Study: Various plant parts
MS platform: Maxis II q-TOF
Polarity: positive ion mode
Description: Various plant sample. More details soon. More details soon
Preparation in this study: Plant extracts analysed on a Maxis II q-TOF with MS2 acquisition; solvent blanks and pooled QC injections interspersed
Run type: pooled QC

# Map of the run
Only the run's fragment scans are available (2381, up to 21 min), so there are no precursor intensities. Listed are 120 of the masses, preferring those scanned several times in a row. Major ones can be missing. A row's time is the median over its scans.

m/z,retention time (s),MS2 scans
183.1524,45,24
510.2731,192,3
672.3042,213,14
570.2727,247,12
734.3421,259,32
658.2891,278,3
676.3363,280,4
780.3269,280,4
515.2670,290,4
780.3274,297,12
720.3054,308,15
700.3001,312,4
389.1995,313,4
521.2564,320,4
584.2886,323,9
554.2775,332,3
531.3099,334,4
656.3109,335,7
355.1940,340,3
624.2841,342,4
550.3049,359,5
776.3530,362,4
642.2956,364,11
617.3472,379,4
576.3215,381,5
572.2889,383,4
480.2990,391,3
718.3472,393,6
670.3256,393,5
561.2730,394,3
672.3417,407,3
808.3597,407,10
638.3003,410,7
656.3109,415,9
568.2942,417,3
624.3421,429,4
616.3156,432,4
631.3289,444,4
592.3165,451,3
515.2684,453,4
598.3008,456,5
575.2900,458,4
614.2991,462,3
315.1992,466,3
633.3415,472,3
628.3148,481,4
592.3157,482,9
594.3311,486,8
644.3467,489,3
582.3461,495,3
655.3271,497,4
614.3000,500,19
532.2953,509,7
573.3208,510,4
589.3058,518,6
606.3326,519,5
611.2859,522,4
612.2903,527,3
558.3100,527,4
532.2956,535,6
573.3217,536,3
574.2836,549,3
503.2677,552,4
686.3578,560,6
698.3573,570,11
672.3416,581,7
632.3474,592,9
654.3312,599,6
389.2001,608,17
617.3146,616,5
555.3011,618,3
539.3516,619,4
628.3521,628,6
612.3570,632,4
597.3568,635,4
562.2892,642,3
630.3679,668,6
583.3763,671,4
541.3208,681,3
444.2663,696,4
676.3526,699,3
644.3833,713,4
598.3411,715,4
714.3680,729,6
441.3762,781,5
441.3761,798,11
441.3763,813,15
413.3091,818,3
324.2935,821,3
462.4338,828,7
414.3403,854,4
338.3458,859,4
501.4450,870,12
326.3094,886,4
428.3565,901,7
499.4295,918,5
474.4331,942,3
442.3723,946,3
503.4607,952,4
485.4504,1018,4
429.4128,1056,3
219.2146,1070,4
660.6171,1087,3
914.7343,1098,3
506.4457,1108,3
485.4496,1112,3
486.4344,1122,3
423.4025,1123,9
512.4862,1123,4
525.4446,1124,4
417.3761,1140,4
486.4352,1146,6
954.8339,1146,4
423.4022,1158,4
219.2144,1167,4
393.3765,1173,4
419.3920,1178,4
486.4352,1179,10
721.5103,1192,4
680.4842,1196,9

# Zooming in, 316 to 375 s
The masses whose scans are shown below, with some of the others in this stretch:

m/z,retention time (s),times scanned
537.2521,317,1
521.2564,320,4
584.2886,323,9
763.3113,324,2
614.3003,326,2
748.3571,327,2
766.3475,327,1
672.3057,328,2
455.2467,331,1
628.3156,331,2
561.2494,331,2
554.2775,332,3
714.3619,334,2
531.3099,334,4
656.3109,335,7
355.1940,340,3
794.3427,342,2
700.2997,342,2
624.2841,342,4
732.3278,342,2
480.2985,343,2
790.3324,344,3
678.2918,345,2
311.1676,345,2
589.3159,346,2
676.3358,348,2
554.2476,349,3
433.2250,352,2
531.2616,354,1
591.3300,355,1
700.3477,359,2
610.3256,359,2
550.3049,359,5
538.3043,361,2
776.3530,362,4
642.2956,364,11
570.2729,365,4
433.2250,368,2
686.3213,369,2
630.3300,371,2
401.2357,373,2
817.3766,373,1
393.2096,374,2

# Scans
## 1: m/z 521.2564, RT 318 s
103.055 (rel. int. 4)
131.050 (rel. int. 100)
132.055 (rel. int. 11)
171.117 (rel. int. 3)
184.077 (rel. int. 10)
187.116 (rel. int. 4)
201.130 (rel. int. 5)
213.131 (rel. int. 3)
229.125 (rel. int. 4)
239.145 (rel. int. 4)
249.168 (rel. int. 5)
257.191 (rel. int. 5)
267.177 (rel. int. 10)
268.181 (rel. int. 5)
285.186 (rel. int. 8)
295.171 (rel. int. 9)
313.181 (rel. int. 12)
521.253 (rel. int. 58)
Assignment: Ranked ion formulas (unconfirmed): C28H41O7S+ 0.18.

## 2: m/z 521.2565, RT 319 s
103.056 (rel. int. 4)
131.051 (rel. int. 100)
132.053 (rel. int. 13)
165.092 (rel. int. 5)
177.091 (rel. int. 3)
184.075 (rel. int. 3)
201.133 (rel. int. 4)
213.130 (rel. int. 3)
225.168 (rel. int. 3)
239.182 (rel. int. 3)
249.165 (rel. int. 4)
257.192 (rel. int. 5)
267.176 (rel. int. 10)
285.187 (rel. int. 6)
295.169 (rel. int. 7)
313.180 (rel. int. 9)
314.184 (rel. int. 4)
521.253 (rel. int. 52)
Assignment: Best ion formula, uncertain: C31H37O7+. This scan alone may not settle the call.
Peak formulas, by exact mass:
- 103.056: C8H7+
- 131.051: C9H7O+
- 165.092: C10H13O2+
- 249.165: C19H21+
- 257.192: C18H25O+
- 267.176: C19H23O+
- 285.187: C19H25O2+
- 295.169: C20H23O2+
- 313.180: C20H25O3+
- 521.253: C31H37O7+ precursor

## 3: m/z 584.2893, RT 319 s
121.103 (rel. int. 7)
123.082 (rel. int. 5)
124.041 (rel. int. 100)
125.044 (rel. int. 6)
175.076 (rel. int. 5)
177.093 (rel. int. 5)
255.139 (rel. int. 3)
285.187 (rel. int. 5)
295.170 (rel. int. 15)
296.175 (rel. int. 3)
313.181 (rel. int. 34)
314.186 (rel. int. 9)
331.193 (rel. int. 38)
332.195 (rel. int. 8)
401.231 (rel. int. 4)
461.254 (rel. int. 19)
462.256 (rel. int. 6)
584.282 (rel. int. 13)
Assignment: [M+H]+ of C32H41NO9; a weak lead is CC(=O)OC(CC1=CC(=O)OC1)C1(C)C2CCC=C(C)C2(C)C(OC(=O)c2cccnc2)C(OC(=O)C(C)C)C1(C)O or something close to it.
Chance of each structure for C32H41NO9 [M+H]+:
- CC(=O)OC(CC1=CC(=O)OC1)C1(C)C2CCC=C(C)C2(C)C(OC(=O)c2cccnc2)C(OC(=O)C(C)C)C1(C)O, p=0.22
- other, p=0.78
Peak formulas, by exact mass:
- 121.103: C9H13+
- 123.082: C8H11O+
- 124.041: C6H6NO2+
- 175.076: C11H11O2+
- 285.187: C19H25O2+
- 295.170: C20H23O2+
- 313.181: C20H25O3+
- 461.254: C26H37O7+
- 584.282: C32H42NO9+ precursor

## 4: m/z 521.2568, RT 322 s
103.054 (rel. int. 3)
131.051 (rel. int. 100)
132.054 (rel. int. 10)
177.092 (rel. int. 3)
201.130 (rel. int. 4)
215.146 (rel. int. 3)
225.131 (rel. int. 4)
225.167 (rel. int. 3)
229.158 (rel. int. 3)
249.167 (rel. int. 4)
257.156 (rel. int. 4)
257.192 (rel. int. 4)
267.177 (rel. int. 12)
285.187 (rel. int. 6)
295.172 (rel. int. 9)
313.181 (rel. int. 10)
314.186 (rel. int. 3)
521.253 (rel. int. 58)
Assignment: Ion formula C31H37O7+; adduct and structure open. This scan alone may not settle the call. Some main peaks are unassigned, so the spectrum may be mixed.

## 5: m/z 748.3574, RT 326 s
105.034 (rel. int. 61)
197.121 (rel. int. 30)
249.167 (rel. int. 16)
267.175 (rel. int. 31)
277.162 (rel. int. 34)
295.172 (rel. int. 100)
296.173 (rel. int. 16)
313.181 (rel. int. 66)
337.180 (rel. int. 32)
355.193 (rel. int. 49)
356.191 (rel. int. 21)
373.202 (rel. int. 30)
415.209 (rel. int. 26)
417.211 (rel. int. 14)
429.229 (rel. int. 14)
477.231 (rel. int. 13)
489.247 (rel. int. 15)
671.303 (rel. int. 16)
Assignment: Ion formula C38H54NO14+; adduct and structure open.
Peak formulas, by exact mass:
- 105.034: C7H5O+
- 249.167: C12H25O5+
- 267.175: C19H23O+
- 277.162: C13H25O6+
- 313.181: C20H25O3+
- 337.180: C22H25O3+
- 356.191: C14H30NO9+
- 415.209: C24H31O6+
- 417.211: C20H33O9+
- 489.247: C27H37O8+
- 671.303: C36H47O12+ (loss of C2H7NO2)

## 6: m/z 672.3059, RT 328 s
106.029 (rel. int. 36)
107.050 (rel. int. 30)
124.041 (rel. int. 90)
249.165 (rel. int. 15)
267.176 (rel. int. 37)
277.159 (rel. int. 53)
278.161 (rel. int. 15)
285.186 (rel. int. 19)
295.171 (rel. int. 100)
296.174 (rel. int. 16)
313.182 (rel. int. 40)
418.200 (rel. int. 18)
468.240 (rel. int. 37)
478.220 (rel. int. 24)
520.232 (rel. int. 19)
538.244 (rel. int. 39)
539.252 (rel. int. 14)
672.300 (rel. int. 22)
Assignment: Likely formula C35H45NO12 ([M+H]+, ion C35H46NO12+).
Peak formulas, by exact mass:
- 106.029: C6H4NO+
- 107.050: C7H7O+
- 124.041: C6H6NO2+
- 249.165: C19H21+
- 267.176: C19H23O+
- 277.159: C20H21O+
- 285.186: C19H25O2+
- 418.200: C26H28NO4+
- 478.220: C28H32NO6+
- 538.244: C30H36NO8+
- 539.252: C27H39O11+
- 672.300: C35H46NO12+ precursor

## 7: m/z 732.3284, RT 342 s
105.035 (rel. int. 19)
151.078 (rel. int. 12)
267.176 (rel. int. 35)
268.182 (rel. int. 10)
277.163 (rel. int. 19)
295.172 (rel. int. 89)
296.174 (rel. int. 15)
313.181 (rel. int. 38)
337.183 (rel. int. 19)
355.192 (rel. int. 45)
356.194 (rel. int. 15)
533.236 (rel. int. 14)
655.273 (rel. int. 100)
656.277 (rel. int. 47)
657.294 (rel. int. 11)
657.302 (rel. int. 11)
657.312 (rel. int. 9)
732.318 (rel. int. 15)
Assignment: Ion formula C37H50NO14+; adduct and structure open.
Peak formulas, by exact mass:
- 105.035: C7H5O+
- 267.176: C19H23O+
- 277.163: C13H25O6+
- 313.181: C20H25O3+
- 337.183: C15H29O8+
- 533.236: C28H37O10+
- 655.273: C35H43O12+ (loss of C2H7NO2)
- 657.294: C35H45O12+ (loss of C2H5NO2)
- 732.318: C37H50NO14+ precursor

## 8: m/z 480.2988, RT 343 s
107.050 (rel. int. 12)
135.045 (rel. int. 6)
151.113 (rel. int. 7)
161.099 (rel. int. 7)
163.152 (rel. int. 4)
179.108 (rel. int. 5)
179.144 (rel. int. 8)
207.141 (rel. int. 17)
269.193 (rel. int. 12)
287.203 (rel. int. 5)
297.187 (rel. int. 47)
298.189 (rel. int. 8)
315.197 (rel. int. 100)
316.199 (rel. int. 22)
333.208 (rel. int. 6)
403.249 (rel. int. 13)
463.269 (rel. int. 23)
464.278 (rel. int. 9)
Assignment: Likely formula C26H38O7 ([M+NH4]+, ion C26H42NO7+).
Peak formulas, by exact mass:
- 107.050: C7H7O+
- 135.045: C8H7O2+
- 151.113: C10H15O+
- 179.108: C11H15O2+
- 179.144: C12H19O+
- 269.193: C19H25O+
- 287.203: C19H27O2+
- 297.187: C13H29O7+
- 315.197: C20H27O3+
- 333.208: C20H29O4+
- 403.249: C24H35O5+ (loss of C2H7NO2)
- 463.269: C26H39O7+ (loss of NH3)

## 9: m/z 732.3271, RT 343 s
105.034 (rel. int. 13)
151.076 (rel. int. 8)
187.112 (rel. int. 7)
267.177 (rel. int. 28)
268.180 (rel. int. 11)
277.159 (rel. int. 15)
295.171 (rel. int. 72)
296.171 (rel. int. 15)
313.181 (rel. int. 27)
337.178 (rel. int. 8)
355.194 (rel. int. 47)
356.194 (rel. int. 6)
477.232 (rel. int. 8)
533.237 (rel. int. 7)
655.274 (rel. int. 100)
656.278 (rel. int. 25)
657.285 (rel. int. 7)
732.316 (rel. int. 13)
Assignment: Likely formula C37H46O14 ([M+NH4]+, ion C37H50NO14+). Likely class: Carboxylic acids and derivatives.
Peak formulas, by exact mass:
- 105.034: C7H5O+
- 151.076: C9H11O2+
- 187.112: C13H15O+
- 267.177: C12H27O6+
- 277.159: C20H21O+
- 296.171: C12H26NO7+
- 313.181: C20H25O3+
- 337.178: C22H25O3+
- 356.194: C14H30NO9+
- 533.237: C28H37O10+
- 655.274: C35H43O12+ (loss of C2H7NO2)
- 657.285: C35H45O12+ (loss of C2H5NO2)
- 732.316: C37H50NO14+ precursor

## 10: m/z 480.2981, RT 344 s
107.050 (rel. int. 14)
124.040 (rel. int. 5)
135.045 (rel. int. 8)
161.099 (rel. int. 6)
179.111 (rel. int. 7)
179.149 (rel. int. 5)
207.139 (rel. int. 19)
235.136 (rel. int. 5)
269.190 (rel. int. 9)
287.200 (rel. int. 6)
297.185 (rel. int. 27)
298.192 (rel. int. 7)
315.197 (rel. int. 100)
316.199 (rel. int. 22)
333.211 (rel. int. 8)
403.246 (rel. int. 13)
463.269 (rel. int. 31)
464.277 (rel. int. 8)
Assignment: Likely formula C26H38O7 ([M+NH4]+, ion C26H42NO7+).
Peak formulas, by exact mass:
- 107.050: C7H7O+
- 135.045: C8H7O2+
- 207.139: C13H19O2+
- 269.190: C19H25O+
- 287.200: C19H27O2+
- 315.197: C20H27O3+
- 403.246: C24H35O5+ (loss of C2H7NO2)
- 463.269: C26H39O7+ (loss of NH3)

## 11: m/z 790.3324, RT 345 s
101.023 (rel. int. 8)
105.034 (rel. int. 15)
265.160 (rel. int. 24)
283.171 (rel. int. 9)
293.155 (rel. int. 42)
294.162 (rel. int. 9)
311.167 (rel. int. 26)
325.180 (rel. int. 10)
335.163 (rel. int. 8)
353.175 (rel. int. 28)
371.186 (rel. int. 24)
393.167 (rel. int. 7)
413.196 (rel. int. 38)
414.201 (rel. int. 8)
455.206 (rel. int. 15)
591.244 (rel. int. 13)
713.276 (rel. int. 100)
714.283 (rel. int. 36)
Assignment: Ion formula C39H52NO16+; adduct and structure open.
Peak formulas, by exact mass:
- 101.023: C4H5O3+
- 105.034: C7H5O+
- 265.160: C19H21O+
- 283.171: C19H23O2+
- 293.155: C20H21O2+
- 325.180: C21H25O3+
- 335.163: C22H23O3+
- 353.175: C22H25O4+
- 455.206: C26H31O7+
- 591.244: C30H39O12+
- 713.276: C37H45O14+ (loss of C2H7NO2)

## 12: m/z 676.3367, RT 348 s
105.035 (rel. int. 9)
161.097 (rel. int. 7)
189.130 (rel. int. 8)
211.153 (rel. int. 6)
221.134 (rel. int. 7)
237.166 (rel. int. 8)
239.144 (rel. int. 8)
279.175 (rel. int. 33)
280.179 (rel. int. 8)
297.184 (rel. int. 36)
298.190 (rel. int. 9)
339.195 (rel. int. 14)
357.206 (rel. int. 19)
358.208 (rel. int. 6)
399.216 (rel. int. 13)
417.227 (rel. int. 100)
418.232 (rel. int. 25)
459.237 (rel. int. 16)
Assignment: Likely formula C35H46O12 ([M+NH4]+, ion C35H50NO12+).
Peak formulas, by exact mass:
- 105.035: C7H5O+
- 161.097: C11H13O+
- 221.134: C17H17+
- 237.166: C18H21+
- 239.144: C17H19O+
- 279.175: C20H23O+
- 297.184: C20H25O2+
- 339.195: C22H27O3+
- 357.206: C22H29O4+
- 399.216: C24H31O5+
- 459.237: C26H35O7+

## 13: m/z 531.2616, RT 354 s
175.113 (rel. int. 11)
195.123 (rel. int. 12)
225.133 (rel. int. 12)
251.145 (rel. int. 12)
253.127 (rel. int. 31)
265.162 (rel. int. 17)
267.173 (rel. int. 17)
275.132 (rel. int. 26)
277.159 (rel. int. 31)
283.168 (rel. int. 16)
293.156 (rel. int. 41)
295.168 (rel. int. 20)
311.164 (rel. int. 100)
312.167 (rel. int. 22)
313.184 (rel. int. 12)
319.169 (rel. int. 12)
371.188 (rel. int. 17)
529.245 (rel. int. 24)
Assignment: Best ion formula, uncertain: C29H39O9+. Another ion of the same compound would help confirm this.
Peak formulas, by exact mass:
- 175.113: C12H15O+
- 195.123: C8H19O5+
- 225.133: C9H21O6+
- 251.145: C18H19O+
- 253.127: C10H21O7+
- 265.162: C12H25O6+
- 267.173: C19H23O+
- 277.159: C20H21O+
- 283.168: C19H23O2+
- 295.168: C20H23O2+
- 311.164: C20H23O3+
- 313.184: C13H29O8+
- 319.169: C22H23O2+
- 371.188: C22H27O5+

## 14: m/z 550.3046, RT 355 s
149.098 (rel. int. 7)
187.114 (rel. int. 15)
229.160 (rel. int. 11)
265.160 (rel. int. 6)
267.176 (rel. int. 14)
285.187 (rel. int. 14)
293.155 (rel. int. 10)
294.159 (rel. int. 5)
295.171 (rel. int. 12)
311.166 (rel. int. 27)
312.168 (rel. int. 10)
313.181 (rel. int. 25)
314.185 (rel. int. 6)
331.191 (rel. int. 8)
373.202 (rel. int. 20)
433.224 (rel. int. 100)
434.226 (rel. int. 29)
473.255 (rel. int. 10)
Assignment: Ion formula C29H44NO9+; adduct and structure open. Likely class: Prenol lipids. This scan alone may not settle the call.
Peak formulas, by exact mass:
- 229.160: C16H21O+
- 265.160: C19H21O+
- 267.176: C19H23O+
- 285.187: C19H25O2+
- 293.155: C20H21O2+
- 295.171: C20H23O2+
- 331.191: C20H27O4+
- 373.202: C22H29O5+
- 473.255: C27H37O7+ (loss of C2H7NO2)

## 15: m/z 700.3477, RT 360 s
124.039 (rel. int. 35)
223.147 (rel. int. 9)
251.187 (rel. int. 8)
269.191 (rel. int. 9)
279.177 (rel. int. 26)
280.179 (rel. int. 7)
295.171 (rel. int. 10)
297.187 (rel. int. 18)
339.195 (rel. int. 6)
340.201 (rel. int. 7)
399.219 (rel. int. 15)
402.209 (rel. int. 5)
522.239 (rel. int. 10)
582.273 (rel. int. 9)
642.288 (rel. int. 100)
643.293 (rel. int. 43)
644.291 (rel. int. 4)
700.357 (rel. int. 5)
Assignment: Ranked ion formulas (unconfirmed): C41H50NO9+ 0.10.

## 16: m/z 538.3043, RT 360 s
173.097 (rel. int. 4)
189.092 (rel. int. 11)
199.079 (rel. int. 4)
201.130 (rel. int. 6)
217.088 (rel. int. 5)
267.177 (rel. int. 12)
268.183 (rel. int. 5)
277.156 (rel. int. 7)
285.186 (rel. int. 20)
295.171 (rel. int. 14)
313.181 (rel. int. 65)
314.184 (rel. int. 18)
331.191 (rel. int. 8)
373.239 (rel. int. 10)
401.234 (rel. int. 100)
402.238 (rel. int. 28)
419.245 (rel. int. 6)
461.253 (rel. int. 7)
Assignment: Likely formula C28H40O9 ([M+NH4]+, ion C28H44NO9+).
Peak formulas, by exact mass:
- 173.097: C12H13O+
- 189.092: C12H13O2+
- 199.079: C6H15O7+
- 277.156: C20H21O+
- 285.186: C19H25O2+
- 313.181: C20H25O3+
- 331.191: C20H27O4+
- 401.234: C24H33O5+
- 461.253: C26H37O7+ (loss of C2H7NO2)

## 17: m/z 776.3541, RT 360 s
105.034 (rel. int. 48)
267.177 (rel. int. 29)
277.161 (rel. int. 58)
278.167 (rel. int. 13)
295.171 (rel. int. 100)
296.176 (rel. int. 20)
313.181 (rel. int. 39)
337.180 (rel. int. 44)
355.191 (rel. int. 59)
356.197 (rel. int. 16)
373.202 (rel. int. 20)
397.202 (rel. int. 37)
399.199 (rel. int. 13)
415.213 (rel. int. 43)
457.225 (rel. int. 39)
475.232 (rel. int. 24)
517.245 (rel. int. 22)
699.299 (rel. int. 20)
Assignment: Ion formula C39H54NO15+; adduct and structure open.
Peak formulas, by exact mass:
- 105.034: C7H5O+
- 295.171: C20H23O2+
- 337.180: C22H25O3+
- 355.191: C22H27O4+
- 699.299: C37H47O13+ (loss of C2H7NO2)

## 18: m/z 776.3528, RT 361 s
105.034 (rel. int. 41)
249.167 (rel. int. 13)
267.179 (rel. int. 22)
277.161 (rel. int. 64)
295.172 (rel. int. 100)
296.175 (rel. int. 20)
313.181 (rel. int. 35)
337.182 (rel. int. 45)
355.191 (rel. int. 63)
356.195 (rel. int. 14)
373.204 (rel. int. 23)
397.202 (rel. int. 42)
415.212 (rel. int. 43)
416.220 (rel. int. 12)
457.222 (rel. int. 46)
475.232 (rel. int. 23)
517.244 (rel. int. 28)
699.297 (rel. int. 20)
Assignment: Ion formula C39H54NO15+; adduct and structure open.
Peak formulas, by exact mass:
- 105.034: C7H5O+
- 249.167: C12H25O5+
- 267.179: C12H27O6+
- 313.181: C20H25O3+
- 416.220: C27H30NO3+
- 699.297: C37H47O13+ (loss of C2H7NO2)

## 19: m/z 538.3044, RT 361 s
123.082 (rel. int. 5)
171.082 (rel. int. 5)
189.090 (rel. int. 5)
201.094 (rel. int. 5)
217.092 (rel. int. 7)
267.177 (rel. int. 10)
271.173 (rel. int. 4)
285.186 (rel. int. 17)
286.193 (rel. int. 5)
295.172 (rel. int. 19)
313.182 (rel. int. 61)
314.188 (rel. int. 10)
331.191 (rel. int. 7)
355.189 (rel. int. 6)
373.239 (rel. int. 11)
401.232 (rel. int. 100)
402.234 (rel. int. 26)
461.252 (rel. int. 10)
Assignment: Likely formula C28H40O9 ([M+NH4]+, ion C28H44NO9+).
Peak formulas, by exact mass:
- 123.082: C8H11O+
- 171.082: C12H11O+
- 189.090: C12H13O2+
- 285.186: C19H25O2+
- 295.172: C13H27O7+
- 331.191: C20H27O4+
- 401.232: C24H33O5+
- 461.252: C26H37O7+ (loss of C2H7NO2)

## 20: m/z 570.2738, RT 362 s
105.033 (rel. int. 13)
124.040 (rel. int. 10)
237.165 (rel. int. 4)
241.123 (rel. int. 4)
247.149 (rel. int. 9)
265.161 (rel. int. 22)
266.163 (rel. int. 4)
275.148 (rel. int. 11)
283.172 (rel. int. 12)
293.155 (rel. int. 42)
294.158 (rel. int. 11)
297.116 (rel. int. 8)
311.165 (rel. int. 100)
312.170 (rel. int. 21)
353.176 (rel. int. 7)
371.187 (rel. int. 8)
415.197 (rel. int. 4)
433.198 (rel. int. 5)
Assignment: Likely formula C31H36O9 ([M+NH4]+, ion C31H40NO9+).
Peak formulas, by exact mass:
- 105.033: C7H5O+
- 241.123: C16H17O2+
- 247.149: C19H19+
- 275.148: C13H23O6+
- 293.155: C20H21O2+
- 297.116: C11H21O9+
- 311.165: C20H23O3+
- 371.187: C22H27O5+
- 415.197: C20H31O9+
- 433.198: C27H29O5+

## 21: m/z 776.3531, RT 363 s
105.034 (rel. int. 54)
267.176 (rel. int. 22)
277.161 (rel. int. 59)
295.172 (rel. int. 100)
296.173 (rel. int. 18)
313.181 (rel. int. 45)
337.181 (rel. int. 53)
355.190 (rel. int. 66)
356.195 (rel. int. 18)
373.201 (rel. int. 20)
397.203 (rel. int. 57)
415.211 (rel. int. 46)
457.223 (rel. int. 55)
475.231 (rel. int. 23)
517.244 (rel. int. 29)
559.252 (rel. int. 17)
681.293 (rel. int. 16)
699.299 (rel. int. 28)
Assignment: Ion formula C39H54NO15+; adduct and structure open.
Peak formulas, by exact mass:
- 105.034: C7H5O+
- 267.176: C19H23O+
- 313.181: C20H25O3+
- 355.190: C22H27O4+
- 373.201: C22H29O5+
- 415.211: C24H31O6+
- 475.231: C26H35O8+
- 559.252: C30H39O10+
- 681.293: C37H45O12+
- 699.299: C37H47O13+ (loss of C2H7NO2)

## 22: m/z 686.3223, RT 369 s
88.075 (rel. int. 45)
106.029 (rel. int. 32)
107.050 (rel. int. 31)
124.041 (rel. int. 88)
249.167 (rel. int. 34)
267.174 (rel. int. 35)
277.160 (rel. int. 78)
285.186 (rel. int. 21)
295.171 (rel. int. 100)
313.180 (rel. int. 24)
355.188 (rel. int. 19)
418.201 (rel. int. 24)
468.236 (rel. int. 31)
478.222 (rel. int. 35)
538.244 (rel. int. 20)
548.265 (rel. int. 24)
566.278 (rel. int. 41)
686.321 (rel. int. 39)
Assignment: Likely formula C36H47NO12 ([M+H]+, ion C36H48NO12+).
Peak formulas, by exact mass:
- 88.075: C4H10NO+
- 106.029: C6H4NO+
- 107.050: C7H7O+
- 124.041: C6H6NO2+
- 249.167: C12H25O5+
- 267.174: C19H23O+
- 277.160: C20H21O+
- 285.186: C19H25O2+
- 313.180: C20H25O3+
- 355.188: C22H27O4+
- 418.201: C26H28NO4+
- 468.236: C27H34NO6+
- 538.244: C30H36NO8+
- 566.278: C32H40NO8+
- 686.321: C36H48NO12+ precursor

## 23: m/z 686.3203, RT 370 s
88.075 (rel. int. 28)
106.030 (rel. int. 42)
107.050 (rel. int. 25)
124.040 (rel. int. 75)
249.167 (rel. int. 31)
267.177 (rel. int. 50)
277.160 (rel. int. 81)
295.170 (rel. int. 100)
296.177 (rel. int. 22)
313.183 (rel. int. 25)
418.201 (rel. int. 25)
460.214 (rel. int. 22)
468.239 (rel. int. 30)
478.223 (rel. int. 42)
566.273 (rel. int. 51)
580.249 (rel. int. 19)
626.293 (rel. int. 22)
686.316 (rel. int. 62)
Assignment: Likely formula C36H47NO12 ([M+H]+, ion C36H48NO12+).
Peak formulas, by exact mass:
- 88.075: C4H10NO+
- 106.030: C6H4NO+
- 107.050: C7H7O+
- 124.040: C6H6NO2+
- 249.167: C12H25O5+
- 277.160: C20H21O+
- 295.170: C20H23O2+
- 566.273: C32H40NO8+
- 580.249: C32H38NO9+
- 626.293: C34H44NO10+ (loss of C2H4O2)
- 686.316: C36H48NO12+ precursor

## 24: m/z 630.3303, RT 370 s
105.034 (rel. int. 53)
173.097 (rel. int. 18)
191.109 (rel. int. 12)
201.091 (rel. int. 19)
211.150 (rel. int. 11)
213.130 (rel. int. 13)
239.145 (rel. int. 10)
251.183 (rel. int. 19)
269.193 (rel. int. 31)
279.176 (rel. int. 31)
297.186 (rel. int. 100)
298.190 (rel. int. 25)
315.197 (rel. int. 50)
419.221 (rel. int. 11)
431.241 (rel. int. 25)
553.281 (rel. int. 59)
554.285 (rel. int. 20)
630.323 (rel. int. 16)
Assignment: Likely formula C34H44O10 ([M+NH4]+, ion C34H48NO10+).
Peak formulas, by exact mass:
- 105.034: C7H5O+
- 173.097: C12H13O+
- 201.091: C13H13O2+
- 211.150: C16H19+
- 251.183: C12H27O5+
- 297.186: C20H25O2+
- 315.197: C20H27O3+
- 419.221: C27H31O4+
- 431.241: C25H35O6+
- 553.281: C32H41O8+ (loss of C2H7NO2)
- 630.323: C34H48NO10+ precursor

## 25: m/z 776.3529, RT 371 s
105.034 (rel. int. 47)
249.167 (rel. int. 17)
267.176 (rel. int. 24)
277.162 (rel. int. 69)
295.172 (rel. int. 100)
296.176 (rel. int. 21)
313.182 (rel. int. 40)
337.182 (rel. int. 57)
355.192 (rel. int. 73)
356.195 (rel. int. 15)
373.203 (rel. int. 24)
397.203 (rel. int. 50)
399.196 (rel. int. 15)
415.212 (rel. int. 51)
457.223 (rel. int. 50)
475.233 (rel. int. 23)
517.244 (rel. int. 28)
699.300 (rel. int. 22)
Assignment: Ion formula C39H54NO15+; adduct and structure open.
Peak formulas, by exact mass:
- 105.034: C7H5O+
- 249.167: C12H25O5+
- 267.176: C19H23O+
- 277.162: C13H25O6+
- 295.172: C13H27O7+
- 699.300: C37H47O13+ (loss of C2H7NO2)

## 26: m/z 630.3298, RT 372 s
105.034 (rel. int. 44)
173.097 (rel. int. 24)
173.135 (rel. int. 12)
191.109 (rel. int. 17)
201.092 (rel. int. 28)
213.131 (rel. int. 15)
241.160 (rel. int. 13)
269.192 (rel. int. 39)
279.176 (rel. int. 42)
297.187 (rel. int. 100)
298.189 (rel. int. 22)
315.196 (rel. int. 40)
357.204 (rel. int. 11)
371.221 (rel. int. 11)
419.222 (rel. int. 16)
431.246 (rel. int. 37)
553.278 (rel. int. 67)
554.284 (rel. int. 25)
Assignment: Ion formula C34H48NO10+; adduct and structure open.
Peak formulas, by exact mass:
- 105.034: C7H5O+
- 173.097: C12H13O+
- 201.092: C13H13O2+
- 241.160: C17H21O+
- 269.192: C19H25O+
- 279.176: C20H23O+
- 315.196: C20H27O3+
- 357.204: C22H29O4+
- 371.221: C23H31O4+
- 553.278: C32H41O8+ (loss of C2H7NO2)

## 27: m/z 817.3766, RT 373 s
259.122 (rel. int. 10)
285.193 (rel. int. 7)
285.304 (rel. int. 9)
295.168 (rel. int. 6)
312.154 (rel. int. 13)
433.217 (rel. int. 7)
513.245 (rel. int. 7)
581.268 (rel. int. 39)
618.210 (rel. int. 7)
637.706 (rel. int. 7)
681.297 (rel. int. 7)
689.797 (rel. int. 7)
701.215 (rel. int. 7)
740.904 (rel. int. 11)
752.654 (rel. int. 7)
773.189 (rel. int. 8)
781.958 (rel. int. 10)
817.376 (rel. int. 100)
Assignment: Ion formula C41H57N2O15+; adduct and structure open. Another ion of the same compound would help confirm this.
Peak formulas, by exact mass:
- 259.122: C18H15N2+
- 295.168: C20H23O2+
- 618.210: C30H36NO13+
- 817.376: C41H57N2O15+ precursor

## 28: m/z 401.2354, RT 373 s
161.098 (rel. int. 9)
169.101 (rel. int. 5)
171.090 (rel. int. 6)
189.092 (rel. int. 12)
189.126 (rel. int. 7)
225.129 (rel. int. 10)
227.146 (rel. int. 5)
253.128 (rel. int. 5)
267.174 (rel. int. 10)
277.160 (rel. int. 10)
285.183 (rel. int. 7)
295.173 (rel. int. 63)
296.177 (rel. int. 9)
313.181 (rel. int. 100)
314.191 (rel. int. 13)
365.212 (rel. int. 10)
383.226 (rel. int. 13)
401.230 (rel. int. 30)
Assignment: Reads as calcium adduct ion (CaC18H39N3O2S+).

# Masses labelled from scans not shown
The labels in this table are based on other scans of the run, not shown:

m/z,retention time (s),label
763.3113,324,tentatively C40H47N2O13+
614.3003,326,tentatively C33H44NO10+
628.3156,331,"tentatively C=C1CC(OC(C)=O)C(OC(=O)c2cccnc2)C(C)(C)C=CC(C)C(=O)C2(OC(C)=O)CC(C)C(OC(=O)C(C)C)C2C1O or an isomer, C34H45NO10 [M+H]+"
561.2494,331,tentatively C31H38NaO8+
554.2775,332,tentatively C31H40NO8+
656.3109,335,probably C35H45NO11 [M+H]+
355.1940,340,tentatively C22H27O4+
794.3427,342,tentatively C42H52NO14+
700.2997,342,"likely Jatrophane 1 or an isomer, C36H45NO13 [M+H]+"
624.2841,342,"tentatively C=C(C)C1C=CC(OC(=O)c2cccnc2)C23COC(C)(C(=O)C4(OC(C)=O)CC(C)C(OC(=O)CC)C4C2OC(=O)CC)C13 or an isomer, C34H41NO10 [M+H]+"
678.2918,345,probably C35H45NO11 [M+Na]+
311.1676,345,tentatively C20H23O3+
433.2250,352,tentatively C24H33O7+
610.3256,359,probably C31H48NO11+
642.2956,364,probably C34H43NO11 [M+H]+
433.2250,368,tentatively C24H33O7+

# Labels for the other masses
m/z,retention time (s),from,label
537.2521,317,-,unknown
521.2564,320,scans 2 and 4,tentatively C31H37O7+
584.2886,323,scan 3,"tentatively CC(=O)OC(CC1=CC(=O)OC1)C1(C)C2CCC=C(C)C2(C)C(OC(=O)c2cccnc2)C(OC(=O)C(C)C)C1(C)O or an isomer, C32H41NO9 [M+H]+"
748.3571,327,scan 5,C38H54NO14+
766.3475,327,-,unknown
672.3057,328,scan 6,probably C35H45NO12 [M+H]+
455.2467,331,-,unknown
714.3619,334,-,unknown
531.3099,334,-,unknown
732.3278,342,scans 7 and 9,probably C37H46O14 [M+NH4]+
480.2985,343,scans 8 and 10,probably C26H38O7 [M+NH4]+
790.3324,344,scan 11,C39H52NO16+
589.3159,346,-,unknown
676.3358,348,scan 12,probably C35H46O12 [M+NH4]+
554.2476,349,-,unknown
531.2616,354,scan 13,tentatively C29H39O9+
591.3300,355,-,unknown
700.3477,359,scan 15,unknown
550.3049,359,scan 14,probably C29H44NO9+
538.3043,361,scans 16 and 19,probably C28H40O9 [M+NH4]+
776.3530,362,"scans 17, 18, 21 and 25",C39H54NO15+
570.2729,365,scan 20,probably C31H36O9 [M+NH4]+
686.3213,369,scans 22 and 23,probably C36H47NO12 [M+H]+
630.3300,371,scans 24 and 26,probably C34H44O10 [M+NH4]+
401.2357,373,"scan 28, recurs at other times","probably a calcium adduct ion (perhaps background, or a peak's tail)"
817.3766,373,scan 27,probably C41H57N2O15+
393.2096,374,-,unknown